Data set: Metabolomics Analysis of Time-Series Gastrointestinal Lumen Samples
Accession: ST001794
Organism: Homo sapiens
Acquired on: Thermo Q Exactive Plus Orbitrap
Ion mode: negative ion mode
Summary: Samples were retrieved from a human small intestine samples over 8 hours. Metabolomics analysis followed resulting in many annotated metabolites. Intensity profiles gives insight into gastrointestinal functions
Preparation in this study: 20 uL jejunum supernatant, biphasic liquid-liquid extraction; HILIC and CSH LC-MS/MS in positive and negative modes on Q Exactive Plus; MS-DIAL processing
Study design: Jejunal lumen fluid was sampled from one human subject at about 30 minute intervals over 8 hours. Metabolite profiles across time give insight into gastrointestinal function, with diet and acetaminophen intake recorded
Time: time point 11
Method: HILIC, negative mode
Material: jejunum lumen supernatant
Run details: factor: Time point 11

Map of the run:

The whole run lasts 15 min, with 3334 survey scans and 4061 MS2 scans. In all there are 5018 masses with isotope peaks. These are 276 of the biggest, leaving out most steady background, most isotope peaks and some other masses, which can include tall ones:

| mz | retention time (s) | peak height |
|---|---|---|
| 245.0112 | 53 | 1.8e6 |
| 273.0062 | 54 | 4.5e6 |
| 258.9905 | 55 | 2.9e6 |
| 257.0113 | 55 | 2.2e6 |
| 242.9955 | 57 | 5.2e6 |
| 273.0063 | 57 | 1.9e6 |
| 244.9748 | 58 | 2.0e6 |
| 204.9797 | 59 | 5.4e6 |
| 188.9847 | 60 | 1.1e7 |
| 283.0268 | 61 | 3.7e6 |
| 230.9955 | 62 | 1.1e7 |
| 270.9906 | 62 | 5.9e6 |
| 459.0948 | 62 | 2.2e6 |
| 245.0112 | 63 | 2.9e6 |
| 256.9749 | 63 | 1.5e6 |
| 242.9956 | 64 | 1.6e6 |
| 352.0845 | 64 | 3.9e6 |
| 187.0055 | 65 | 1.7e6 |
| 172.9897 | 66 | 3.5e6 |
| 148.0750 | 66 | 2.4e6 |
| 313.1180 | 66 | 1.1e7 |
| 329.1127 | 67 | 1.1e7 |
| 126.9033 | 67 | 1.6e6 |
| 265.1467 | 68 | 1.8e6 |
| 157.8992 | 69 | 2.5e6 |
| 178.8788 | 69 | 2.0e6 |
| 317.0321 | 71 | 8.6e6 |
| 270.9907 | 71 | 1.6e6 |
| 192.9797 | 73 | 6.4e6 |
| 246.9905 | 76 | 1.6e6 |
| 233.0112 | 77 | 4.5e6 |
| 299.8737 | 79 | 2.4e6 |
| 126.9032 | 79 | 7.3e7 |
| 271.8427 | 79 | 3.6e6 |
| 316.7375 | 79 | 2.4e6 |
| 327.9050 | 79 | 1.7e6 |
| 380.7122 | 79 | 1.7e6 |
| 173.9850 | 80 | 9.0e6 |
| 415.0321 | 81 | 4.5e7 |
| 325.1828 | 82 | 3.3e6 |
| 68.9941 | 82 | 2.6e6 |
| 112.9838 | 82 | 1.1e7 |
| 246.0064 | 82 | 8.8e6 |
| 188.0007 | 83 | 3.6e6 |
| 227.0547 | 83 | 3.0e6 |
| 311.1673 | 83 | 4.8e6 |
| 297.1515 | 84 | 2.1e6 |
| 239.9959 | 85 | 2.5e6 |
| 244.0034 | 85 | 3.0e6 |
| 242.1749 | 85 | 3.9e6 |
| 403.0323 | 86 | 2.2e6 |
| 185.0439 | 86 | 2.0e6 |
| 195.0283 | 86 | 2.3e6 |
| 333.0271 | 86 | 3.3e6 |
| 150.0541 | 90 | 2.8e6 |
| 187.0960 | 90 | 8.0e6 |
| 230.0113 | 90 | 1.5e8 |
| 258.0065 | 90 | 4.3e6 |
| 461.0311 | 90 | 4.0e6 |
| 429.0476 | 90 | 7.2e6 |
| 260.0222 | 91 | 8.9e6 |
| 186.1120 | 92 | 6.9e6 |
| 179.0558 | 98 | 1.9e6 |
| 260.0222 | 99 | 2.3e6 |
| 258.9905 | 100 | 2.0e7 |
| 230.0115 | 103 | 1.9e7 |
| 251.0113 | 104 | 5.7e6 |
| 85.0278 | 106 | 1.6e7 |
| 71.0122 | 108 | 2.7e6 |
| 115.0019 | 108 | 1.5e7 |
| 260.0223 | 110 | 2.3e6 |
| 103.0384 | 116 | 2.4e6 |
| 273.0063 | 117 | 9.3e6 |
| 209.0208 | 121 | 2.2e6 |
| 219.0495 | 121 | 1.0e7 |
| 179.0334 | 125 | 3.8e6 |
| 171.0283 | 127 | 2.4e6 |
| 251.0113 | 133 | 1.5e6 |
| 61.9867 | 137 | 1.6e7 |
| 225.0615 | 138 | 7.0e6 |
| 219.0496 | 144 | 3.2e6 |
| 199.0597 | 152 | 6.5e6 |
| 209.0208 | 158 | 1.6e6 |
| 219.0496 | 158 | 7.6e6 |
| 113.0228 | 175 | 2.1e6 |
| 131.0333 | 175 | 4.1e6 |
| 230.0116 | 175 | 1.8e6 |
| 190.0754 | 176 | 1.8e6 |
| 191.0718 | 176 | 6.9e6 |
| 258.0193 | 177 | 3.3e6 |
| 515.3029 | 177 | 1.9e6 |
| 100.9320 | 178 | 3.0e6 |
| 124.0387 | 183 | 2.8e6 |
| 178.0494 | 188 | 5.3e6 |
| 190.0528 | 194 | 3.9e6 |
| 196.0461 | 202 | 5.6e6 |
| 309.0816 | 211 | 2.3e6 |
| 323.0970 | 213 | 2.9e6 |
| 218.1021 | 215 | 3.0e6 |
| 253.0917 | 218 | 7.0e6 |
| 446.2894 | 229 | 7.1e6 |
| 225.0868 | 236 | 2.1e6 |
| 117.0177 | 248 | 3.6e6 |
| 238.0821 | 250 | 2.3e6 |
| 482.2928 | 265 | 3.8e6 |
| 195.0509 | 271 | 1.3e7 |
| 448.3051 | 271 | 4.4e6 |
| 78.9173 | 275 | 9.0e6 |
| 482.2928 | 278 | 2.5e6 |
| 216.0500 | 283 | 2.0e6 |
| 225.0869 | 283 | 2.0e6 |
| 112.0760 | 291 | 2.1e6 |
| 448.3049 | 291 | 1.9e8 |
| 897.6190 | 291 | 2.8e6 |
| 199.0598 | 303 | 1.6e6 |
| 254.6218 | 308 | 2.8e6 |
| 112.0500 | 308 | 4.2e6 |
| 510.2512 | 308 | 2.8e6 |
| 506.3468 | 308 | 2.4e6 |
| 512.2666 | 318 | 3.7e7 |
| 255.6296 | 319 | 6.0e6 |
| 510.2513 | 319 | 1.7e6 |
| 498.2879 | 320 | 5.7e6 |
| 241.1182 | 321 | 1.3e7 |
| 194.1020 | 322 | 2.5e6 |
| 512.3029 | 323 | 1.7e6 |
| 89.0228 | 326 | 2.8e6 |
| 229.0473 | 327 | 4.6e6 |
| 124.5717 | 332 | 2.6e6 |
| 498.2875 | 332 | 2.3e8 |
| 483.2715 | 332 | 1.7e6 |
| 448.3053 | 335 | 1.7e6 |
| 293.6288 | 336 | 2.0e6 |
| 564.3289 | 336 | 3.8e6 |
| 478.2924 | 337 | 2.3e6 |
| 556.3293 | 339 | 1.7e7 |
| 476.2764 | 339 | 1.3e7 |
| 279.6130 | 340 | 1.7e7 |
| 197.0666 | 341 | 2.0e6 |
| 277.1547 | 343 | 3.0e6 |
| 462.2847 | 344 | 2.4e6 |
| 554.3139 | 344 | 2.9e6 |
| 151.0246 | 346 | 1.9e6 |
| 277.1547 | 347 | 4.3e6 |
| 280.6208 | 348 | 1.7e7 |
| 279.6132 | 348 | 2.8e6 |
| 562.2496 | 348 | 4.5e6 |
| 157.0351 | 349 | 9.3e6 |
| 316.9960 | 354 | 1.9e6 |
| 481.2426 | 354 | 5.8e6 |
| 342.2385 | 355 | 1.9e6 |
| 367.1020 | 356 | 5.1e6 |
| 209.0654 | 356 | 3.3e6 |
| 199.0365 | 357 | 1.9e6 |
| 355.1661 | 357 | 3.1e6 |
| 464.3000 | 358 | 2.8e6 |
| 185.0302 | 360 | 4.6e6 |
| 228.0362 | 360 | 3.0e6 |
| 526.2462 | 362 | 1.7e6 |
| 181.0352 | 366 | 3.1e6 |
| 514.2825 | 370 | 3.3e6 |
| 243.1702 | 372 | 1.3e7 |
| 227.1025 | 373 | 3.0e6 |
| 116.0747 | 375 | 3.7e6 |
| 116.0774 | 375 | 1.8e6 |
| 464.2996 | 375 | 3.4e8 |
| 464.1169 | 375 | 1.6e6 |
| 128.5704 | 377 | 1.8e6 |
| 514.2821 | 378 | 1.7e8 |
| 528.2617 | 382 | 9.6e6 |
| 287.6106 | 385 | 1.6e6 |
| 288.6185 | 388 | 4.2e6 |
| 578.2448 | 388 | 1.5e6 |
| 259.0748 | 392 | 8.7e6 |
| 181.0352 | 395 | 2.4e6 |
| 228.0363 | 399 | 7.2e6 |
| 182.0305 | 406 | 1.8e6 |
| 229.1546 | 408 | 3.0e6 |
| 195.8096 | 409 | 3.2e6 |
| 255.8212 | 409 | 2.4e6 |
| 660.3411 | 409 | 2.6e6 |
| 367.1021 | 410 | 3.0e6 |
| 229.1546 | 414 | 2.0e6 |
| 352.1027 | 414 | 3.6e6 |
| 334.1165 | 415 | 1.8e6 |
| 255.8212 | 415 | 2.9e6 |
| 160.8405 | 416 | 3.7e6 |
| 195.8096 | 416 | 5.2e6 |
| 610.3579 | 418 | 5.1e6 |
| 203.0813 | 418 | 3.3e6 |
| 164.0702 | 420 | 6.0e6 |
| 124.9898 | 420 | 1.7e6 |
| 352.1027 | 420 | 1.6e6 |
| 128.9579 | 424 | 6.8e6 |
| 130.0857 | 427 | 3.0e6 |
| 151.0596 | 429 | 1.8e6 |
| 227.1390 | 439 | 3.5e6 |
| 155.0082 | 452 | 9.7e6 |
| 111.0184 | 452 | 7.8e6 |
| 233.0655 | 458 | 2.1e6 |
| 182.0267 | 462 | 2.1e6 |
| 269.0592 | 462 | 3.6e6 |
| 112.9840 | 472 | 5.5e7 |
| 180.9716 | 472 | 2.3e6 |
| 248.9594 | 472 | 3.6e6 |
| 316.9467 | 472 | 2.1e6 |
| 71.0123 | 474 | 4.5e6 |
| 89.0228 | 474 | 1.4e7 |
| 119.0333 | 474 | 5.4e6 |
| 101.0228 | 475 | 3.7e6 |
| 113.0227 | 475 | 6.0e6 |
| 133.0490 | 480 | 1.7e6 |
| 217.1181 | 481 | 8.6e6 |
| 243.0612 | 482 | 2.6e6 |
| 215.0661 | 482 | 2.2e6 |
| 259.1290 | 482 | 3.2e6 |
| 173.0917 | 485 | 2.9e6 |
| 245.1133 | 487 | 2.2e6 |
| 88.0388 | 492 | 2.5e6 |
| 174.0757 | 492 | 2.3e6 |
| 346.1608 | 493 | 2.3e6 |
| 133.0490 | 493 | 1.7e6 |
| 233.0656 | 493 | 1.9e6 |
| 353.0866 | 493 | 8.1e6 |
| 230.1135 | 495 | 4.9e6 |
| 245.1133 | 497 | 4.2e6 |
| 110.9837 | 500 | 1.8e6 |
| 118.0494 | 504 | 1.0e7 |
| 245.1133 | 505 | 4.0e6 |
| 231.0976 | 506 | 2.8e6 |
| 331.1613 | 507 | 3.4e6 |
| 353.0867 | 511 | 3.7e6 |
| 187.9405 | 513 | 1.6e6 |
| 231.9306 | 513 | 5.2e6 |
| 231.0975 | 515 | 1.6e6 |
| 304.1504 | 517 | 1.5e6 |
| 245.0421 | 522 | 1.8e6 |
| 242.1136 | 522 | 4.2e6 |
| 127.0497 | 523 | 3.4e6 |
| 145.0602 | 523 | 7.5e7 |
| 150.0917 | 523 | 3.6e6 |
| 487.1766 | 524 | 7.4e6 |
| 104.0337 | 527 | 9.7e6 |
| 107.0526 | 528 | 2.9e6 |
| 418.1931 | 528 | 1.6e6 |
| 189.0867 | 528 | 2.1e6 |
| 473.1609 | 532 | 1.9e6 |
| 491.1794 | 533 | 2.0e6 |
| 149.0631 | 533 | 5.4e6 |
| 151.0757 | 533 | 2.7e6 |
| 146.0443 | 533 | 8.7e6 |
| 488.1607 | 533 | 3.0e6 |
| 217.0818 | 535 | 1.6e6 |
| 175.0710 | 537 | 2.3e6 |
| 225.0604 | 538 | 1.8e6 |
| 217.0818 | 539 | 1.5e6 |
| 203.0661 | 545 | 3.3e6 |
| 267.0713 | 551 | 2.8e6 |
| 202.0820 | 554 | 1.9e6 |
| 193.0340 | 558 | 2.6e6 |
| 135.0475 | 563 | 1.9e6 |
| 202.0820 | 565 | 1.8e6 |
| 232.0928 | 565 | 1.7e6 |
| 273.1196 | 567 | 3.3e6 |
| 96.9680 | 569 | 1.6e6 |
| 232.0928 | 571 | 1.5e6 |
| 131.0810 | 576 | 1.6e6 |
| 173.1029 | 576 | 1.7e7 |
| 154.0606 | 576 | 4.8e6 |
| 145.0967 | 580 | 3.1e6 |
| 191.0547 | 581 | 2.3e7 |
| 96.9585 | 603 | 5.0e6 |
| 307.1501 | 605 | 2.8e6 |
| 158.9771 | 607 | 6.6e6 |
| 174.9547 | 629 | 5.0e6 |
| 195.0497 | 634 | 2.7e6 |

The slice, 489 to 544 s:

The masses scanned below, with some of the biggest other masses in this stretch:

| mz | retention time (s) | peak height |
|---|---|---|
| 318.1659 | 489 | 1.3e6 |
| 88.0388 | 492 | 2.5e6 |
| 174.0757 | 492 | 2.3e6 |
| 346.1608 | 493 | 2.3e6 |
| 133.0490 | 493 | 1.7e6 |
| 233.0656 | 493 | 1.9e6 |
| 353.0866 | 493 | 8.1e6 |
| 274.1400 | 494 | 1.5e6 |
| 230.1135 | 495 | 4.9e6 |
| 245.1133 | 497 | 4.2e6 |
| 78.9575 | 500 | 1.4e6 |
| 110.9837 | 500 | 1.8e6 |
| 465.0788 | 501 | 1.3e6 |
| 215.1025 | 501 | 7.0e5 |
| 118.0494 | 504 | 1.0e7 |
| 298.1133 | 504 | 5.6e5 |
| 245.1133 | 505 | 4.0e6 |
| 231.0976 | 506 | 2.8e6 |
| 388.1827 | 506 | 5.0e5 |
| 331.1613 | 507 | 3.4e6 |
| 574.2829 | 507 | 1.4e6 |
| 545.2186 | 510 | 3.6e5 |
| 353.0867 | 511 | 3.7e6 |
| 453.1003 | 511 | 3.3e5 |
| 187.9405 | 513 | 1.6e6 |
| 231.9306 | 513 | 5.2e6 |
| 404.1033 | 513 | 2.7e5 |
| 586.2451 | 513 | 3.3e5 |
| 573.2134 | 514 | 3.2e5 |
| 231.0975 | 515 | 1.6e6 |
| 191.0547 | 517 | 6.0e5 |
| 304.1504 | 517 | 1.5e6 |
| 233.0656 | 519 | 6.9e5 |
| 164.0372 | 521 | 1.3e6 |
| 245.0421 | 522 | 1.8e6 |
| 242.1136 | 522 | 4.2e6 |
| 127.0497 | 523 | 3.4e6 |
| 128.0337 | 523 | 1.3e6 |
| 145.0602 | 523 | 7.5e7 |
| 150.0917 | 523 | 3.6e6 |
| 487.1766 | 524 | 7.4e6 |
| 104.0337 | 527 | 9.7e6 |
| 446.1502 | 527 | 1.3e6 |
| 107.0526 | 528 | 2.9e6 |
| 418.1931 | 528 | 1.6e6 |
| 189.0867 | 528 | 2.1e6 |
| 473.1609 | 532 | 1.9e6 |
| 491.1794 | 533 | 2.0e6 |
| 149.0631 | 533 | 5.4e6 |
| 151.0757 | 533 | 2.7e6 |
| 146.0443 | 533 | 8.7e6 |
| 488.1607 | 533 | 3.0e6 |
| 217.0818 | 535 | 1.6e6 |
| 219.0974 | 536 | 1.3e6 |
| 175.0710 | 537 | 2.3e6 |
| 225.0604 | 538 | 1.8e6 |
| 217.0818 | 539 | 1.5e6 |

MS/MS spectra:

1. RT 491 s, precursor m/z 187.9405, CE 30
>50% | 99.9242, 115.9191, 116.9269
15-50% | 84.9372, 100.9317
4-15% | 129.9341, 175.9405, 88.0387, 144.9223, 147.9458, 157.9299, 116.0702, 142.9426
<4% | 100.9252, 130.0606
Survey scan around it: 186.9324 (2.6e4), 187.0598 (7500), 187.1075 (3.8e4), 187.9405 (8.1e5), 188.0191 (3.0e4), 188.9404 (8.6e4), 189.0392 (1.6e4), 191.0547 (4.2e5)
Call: Reads as inorganic or metal-containing ion. Confidence 0.80.

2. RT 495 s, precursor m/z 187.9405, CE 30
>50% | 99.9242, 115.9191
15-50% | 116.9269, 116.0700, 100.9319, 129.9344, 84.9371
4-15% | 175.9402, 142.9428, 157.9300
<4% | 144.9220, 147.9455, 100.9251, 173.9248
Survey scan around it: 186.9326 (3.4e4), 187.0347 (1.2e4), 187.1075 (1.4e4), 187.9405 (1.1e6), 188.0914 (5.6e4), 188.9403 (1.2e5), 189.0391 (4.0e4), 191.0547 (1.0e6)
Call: Reads as inorganic or metal-containing ion. Confidence 0.80.

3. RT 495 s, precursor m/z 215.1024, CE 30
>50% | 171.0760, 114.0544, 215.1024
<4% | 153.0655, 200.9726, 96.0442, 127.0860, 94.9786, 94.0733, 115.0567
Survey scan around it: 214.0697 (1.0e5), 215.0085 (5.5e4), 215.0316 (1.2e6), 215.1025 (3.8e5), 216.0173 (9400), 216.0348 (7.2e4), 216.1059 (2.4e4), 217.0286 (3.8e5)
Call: Ion C9H15N2O4-, likely [M-H]- of C9H16N2O4; structure open. Confidence 0.89. The spectrum may be mixed.
Annotated peaks:
m/z 114.0544 C5H8NO2-
m/z 171.0760 C7H11N2O3-
m/z 215.1024 precursor
Chance of each structure for C9H16N2O4 [M-H]-:
H-thr-pro-oh, CC(O)C(N)C(=O)N1CCCC1C(=O)O (0.12)
not listed (0.88)

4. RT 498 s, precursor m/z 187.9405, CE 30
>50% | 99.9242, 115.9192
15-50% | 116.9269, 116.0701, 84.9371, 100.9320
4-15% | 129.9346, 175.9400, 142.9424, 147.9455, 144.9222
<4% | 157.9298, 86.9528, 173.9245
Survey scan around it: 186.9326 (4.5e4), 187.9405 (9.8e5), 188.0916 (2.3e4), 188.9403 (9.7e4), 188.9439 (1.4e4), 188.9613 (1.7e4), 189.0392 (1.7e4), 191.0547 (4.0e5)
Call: Reads as inorganic or metal-containing ion. Confidence 0.80.

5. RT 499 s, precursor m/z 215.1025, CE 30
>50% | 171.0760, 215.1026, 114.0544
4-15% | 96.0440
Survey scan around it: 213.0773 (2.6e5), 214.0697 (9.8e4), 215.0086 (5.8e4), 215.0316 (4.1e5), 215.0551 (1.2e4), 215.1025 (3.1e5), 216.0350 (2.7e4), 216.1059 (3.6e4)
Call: Ion C9H15N2O4-, likely [M-H]- of C9H16N2O4; structure open. Confidence 0.89. Class: Carboxylic acids and derivatives. The spectrum may be mixed.
Annotated peaks:
m/z 96.0440 C5H6NO-
m/z 114.0544 C5H8NO2-
m/z 171.0760 C7H11N2O3-
m/z 215.1026 precursor
Chance of each structure for C9H16N2O4 [M-H]-:
H-thr-pro-oh, CC(O)C(N)C(=O)N1CCCC1C(=O)O (0.12)
not listed (0.88)

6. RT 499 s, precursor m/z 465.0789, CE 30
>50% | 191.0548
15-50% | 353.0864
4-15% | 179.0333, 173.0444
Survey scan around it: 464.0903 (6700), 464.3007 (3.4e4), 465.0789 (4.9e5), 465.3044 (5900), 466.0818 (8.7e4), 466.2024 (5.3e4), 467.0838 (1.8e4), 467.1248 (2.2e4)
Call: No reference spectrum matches. Candidate ion formulas, none certain: C17H22O13P- 0.80. If right, neutral C17H23O13P, [M-H]-. If C17H22O13P-: fragment formulas: 353.0864 C16H17O9-, 191.0548 C7H11O6-, 179.0333 C9H7O4-, 173.0444 C7H9O5-.

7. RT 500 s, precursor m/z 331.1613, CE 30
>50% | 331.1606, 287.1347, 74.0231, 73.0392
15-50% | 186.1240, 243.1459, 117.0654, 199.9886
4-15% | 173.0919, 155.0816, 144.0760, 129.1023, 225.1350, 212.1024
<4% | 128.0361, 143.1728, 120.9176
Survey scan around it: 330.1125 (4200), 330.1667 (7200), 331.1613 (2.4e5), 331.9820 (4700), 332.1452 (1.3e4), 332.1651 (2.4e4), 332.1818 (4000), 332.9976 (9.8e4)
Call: Ion C13H23N4O6-, likely [M-H]- of C13H24N4O6; structure open. Confidence 0.97.
Annotated peaks:
m/z 73.0392 C2H5N2O-
m/z 74.0231 C2H4NO2-
m/z 117.0654 C4H9N2O2-
m/z 129.1023 C6H13N2O-
m/z 144.0760 C5H10N3O2-
m/z 155.0816 C7H11N2O2-
m/z 173.0919 C7H13N2O3-
m/z 186.1240 C8H16N3O2-
m/z 212.1024 C9H14N3O3-
m/z 331.1606 precursor

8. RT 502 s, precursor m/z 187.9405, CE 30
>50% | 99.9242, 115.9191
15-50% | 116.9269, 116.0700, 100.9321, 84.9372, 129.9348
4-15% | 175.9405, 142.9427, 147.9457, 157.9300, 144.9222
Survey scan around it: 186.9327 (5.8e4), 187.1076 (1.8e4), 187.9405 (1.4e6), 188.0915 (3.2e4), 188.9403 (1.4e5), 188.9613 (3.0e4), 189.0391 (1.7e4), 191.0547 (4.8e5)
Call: Reads as inorganic or metal-containing ion. Confidence 0.80.

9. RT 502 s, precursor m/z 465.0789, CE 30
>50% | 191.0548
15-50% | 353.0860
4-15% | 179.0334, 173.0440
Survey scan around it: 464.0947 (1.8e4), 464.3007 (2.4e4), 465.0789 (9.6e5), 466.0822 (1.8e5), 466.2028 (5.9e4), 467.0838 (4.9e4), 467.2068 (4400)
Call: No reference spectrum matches. Candidate ion formulas, none certain: C17H22O13P- 0.76. If right, neutral C17H23O13P, [M-H]-. If C17H22O13P-: assigned ions: 353.0860 C16H17O9-, 191.0548 C7H11O6-, 179.0334 C9H7O4-, 173.0440 C7H9O5-.

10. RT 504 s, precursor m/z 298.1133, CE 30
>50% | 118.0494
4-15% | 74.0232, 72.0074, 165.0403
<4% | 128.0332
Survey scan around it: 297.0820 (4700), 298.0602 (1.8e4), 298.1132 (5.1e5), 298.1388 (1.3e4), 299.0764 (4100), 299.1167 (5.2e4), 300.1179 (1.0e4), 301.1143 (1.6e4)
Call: Ion C10H20NO9-, likely [M+HCOO]- of C9H19NO7; structure open. Confidence 0.75.
Annotated peaks:
m/z 72.0074 C2H2NO2-
m/z 74.0232 C2H4NO2-
m/z 118.0494 C4H8NO3-
Chance of each structure for C9H19NO7 [M+HCOO]-:
CC(O)C(N)C(=O)OCC(O)C(O)C(O)CO (in silico) (0.16)
not listed (0.84)

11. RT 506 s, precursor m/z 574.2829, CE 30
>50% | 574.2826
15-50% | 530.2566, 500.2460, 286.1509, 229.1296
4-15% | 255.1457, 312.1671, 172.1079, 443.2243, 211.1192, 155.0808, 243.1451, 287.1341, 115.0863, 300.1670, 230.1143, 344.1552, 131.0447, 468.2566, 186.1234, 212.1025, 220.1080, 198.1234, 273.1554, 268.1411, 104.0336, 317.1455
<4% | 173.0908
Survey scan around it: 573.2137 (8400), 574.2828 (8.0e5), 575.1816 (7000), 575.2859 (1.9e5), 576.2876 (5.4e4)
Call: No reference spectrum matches. Formula: undetermined. Small ions: 115.0863 C5H11N2O-, 104.0336 C3H6NO3-.

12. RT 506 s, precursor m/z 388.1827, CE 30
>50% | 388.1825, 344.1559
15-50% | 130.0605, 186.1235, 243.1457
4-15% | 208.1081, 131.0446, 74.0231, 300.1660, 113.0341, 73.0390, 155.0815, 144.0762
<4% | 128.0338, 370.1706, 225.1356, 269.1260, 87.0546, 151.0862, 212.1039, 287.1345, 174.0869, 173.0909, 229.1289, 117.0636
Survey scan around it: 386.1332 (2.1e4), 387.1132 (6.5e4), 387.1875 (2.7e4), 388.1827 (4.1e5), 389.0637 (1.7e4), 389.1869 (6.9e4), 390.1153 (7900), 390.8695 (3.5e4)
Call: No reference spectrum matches. Candidate ion formulas, none certain: C15H26N5O7- 0.38. Small ions: 128.0338 C5H6NO3-, 113.0341 C4H5N2O2-, 74.0231 C2H4NO2-, 73.0390 C2H5N2O-.

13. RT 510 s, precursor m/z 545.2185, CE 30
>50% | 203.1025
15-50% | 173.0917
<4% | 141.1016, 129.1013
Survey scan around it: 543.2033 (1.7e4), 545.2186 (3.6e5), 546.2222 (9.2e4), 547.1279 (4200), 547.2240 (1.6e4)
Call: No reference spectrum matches. Candidate ion formulas, none certain: C20H37N2O15- 0.15.

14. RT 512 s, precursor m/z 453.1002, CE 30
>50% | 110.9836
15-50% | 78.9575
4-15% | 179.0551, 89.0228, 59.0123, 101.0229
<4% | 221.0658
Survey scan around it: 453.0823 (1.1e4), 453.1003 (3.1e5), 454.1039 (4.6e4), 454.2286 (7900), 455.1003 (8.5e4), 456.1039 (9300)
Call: Tentative composition C13H26O15P-. Confidence 0.69.
Annotated peaks:
m/z 59.0123 C2H3O2-
m/z 78.9575 O3P-
m/z 89.0228 C3H5O3-
m/z 101.0229 C4H5O3-
m/z 110.9836 CH4O4P-
m/z 179.0551 C6H11O6-

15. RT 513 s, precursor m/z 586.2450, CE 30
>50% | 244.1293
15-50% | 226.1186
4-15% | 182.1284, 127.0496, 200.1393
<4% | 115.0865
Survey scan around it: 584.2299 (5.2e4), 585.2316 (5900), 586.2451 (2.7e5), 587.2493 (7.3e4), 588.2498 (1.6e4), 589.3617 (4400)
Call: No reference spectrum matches. Candidate ion formulas, none certain: C22H40N3O15- 0.20. Small ions: 127.0496 C5H7N2O2-.

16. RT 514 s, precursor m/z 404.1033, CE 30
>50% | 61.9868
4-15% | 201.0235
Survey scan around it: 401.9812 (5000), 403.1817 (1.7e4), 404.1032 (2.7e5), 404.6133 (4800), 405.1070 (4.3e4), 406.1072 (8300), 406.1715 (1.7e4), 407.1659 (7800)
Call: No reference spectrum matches. Candidate ion formulas, none certain: C12H22NO14- 0.19; C16H24NO7P2- 0.13.

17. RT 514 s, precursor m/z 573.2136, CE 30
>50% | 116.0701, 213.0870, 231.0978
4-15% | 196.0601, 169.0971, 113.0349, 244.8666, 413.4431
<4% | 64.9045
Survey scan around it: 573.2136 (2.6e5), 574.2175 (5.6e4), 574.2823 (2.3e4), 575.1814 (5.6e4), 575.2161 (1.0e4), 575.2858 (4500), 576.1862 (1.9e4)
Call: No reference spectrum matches. Candidate ion formulas, none certain: C21H37N2O16- 0.34. Small ions: 116.0701 C5H10NO2-.

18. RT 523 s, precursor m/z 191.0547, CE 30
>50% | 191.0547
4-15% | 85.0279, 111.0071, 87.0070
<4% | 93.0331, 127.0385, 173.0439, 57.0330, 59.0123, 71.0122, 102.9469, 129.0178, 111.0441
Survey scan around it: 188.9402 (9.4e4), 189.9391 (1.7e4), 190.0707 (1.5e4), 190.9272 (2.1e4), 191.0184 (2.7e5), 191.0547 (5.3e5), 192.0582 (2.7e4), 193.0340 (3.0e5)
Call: [M-H]- of C7H12O6. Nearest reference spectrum Quinic acid, C1C(O)C(O)C(O)CC1(O)C(=O)O; the fit is partial, so an isomer is as likely.
Annotated peaks:
m/z 59.0123 C2H3O2-
m/z 71.0122 C3H3O2-
m/z 85.0279 C4H5O2-
m/z 87.0070 C3H3O3-
m/z 93.0331 C6H5O-
m/z 111.0441 C6H7O2-
m/z 127.0385 C6H7O3-
m/z 173.0439 C7H9O5-
m/z 191.0547 precursor

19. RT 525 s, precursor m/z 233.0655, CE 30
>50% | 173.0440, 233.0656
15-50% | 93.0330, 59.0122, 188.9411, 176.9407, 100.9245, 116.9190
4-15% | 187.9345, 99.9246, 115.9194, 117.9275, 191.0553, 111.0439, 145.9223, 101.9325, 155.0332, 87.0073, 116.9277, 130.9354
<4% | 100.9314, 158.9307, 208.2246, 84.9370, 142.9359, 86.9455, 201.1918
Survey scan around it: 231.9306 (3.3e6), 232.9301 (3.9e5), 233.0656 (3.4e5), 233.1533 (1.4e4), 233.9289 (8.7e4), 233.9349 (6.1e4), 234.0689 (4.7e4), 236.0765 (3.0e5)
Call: Composition C9H13O7-; not identified further. Confidence 1.00.
Annotated peaks:
m/z 59.0122 C2H3O2-
m/z 87.0073 C3H3O3-
m/z 93.0330 C6H5O-
m/z 111.0439 C6H7O2-
m/z 155.0332 C7H7O4-
m/z 173.0440 C7H9O5-
m/z 191.0553 C7H11O6-
m/z 233.0656 precursor

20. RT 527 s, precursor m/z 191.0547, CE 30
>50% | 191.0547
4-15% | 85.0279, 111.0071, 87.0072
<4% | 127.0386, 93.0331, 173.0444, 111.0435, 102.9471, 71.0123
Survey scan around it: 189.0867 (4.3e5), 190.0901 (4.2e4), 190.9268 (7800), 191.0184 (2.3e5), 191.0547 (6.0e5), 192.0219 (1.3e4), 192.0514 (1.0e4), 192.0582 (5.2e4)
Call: Composition C7H11O6-; not identified further. Confidence 1.00. Class: Organooxygen compounds.
Annotated peaks:
m/z 71.0123 C3H3O2-
m/z 85.0279 C4H5O2-
m/z 87.0072 C3H3O3-
m/z 93.0331 C6H5O-
m/z 111.0071 C5H3O3-
m/z 111.0435 C6H7O2-
m/z 127.0386 C6H7O3-
m/z 173.0444 C7H9O5-
m/z 191.0547 precursor

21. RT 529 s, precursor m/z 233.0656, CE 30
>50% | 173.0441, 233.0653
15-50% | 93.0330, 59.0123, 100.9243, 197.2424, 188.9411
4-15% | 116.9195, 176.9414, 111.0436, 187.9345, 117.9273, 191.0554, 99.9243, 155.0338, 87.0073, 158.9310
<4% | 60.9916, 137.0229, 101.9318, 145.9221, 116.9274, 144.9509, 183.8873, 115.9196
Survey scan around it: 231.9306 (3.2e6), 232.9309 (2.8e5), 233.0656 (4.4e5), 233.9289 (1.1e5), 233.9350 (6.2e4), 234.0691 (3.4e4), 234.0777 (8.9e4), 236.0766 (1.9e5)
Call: Composition C9H13O7-; not identified further. Confidence 1.00.
Annotated peaks:
m/z 59.0123 C2H3O2-
m/z 87.0073 C3H3O3-
m/z 93.0330 C6H5O-
m/z 111.0436 C6H7O2-
m/z 155.0338 C7H7O4-
m/z 173.0441 C7H9O5-
m/z 191.0554 C7H11O6-
m/z 233.0653 precursor

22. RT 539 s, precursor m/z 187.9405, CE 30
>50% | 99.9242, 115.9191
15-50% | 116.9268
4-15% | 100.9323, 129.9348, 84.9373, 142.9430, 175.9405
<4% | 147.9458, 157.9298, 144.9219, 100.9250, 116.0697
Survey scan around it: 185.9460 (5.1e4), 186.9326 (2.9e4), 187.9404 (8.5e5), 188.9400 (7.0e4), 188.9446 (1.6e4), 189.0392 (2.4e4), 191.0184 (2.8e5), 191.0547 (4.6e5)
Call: Reads as inorganic or metal-containing ion. Confidence 0.80.

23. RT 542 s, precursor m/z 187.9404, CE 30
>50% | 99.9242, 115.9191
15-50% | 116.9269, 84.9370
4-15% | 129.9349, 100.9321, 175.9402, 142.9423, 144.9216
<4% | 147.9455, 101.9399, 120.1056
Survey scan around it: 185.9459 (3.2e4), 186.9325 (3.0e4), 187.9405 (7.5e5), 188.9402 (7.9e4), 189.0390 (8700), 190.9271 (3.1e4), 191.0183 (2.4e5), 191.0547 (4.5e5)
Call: Reads as inorganic or metal-containing ion. Confidence 0.80.

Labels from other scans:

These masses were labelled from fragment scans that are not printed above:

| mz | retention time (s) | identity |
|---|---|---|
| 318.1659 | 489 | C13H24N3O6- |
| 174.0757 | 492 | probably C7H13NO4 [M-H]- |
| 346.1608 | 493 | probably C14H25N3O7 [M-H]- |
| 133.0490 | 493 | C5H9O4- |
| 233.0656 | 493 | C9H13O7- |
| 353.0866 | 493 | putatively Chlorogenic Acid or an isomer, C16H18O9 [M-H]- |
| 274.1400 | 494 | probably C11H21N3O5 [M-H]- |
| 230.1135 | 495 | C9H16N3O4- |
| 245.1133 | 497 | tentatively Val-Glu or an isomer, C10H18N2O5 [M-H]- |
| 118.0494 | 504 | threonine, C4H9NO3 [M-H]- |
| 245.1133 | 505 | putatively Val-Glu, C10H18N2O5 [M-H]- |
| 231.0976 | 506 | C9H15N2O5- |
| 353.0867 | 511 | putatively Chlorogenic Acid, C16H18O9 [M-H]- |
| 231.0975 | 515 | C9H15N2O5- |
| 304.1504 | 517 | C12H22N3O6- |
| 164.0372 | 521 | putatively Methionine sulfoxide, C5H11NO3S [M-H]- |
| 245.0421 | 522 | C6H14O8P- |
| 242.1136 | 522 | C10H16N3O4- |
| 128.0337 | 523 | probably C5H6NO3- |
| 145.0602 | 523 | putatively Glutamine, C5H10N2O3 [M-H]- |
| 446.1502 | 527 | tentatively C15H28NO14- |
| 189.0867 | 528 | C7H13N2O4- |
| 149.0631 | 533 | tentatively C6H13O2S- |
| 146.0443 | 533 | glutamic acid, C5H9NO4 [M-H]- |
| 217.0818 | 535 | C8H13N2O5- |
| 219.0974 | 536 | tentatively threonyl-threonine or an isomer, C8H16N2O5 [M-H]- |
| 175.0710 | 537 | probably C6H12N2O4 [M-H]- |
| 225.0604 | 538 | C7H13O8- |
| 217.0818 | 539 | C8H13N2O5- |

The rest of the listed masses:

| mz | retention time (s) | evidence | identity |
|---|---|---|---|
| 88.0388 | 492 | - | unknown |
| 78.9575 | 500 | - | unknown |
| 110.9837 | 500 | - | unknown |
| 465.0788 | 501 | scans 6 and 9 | unknown |
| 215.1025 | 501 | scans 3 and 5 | probably C9H16N2O4 [M-H]- (the spectrum may be mixed) |
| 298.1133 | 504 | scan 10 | probably C9H19NO7 [M+HCOO]- |
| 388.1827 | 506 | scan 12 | unknown |
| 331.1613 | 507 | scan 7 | probably C13H24N4O6 [M-H]- |
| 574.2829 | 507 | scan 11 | unknown |
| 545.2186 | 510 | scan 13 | unknown |
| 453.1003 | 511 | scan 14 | tentatively C13H26O15P- |
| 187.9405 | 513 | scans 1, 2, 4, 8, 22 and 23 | probably an inorganic or metal-containing ion |
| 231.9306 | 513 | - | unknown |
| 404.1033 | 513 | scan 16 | unknown |
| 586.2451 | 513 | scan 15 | unknown |
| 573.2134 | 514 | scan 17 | unknown |
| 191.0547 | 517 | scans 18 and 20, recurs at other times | tentatively Quinic acid or an isomer, C7H12O6 [M-H]- (perhaps background, or a peak's tail) |
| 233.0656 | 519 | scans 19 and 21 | C9H13O7- |
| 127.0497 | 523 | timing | probably [M-H-H2O]- of the molecule that gives 145.0602 (putatively Glutamine) |
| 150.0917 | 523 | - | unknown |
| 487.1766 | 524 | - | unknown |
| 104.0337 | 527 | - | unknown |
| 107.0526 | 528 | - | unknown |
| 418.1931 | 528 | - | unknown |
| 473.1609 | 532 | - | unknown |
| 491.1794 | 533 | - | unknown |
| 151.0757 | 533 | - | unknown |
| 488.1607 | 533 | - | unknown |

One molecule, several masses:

- At 523 s, 2 masses probably come from one molecule, putatively Glutamine (C5H10N2O3): 145.0602 [M-H]- and 127.0497 [M-H-H2O]-.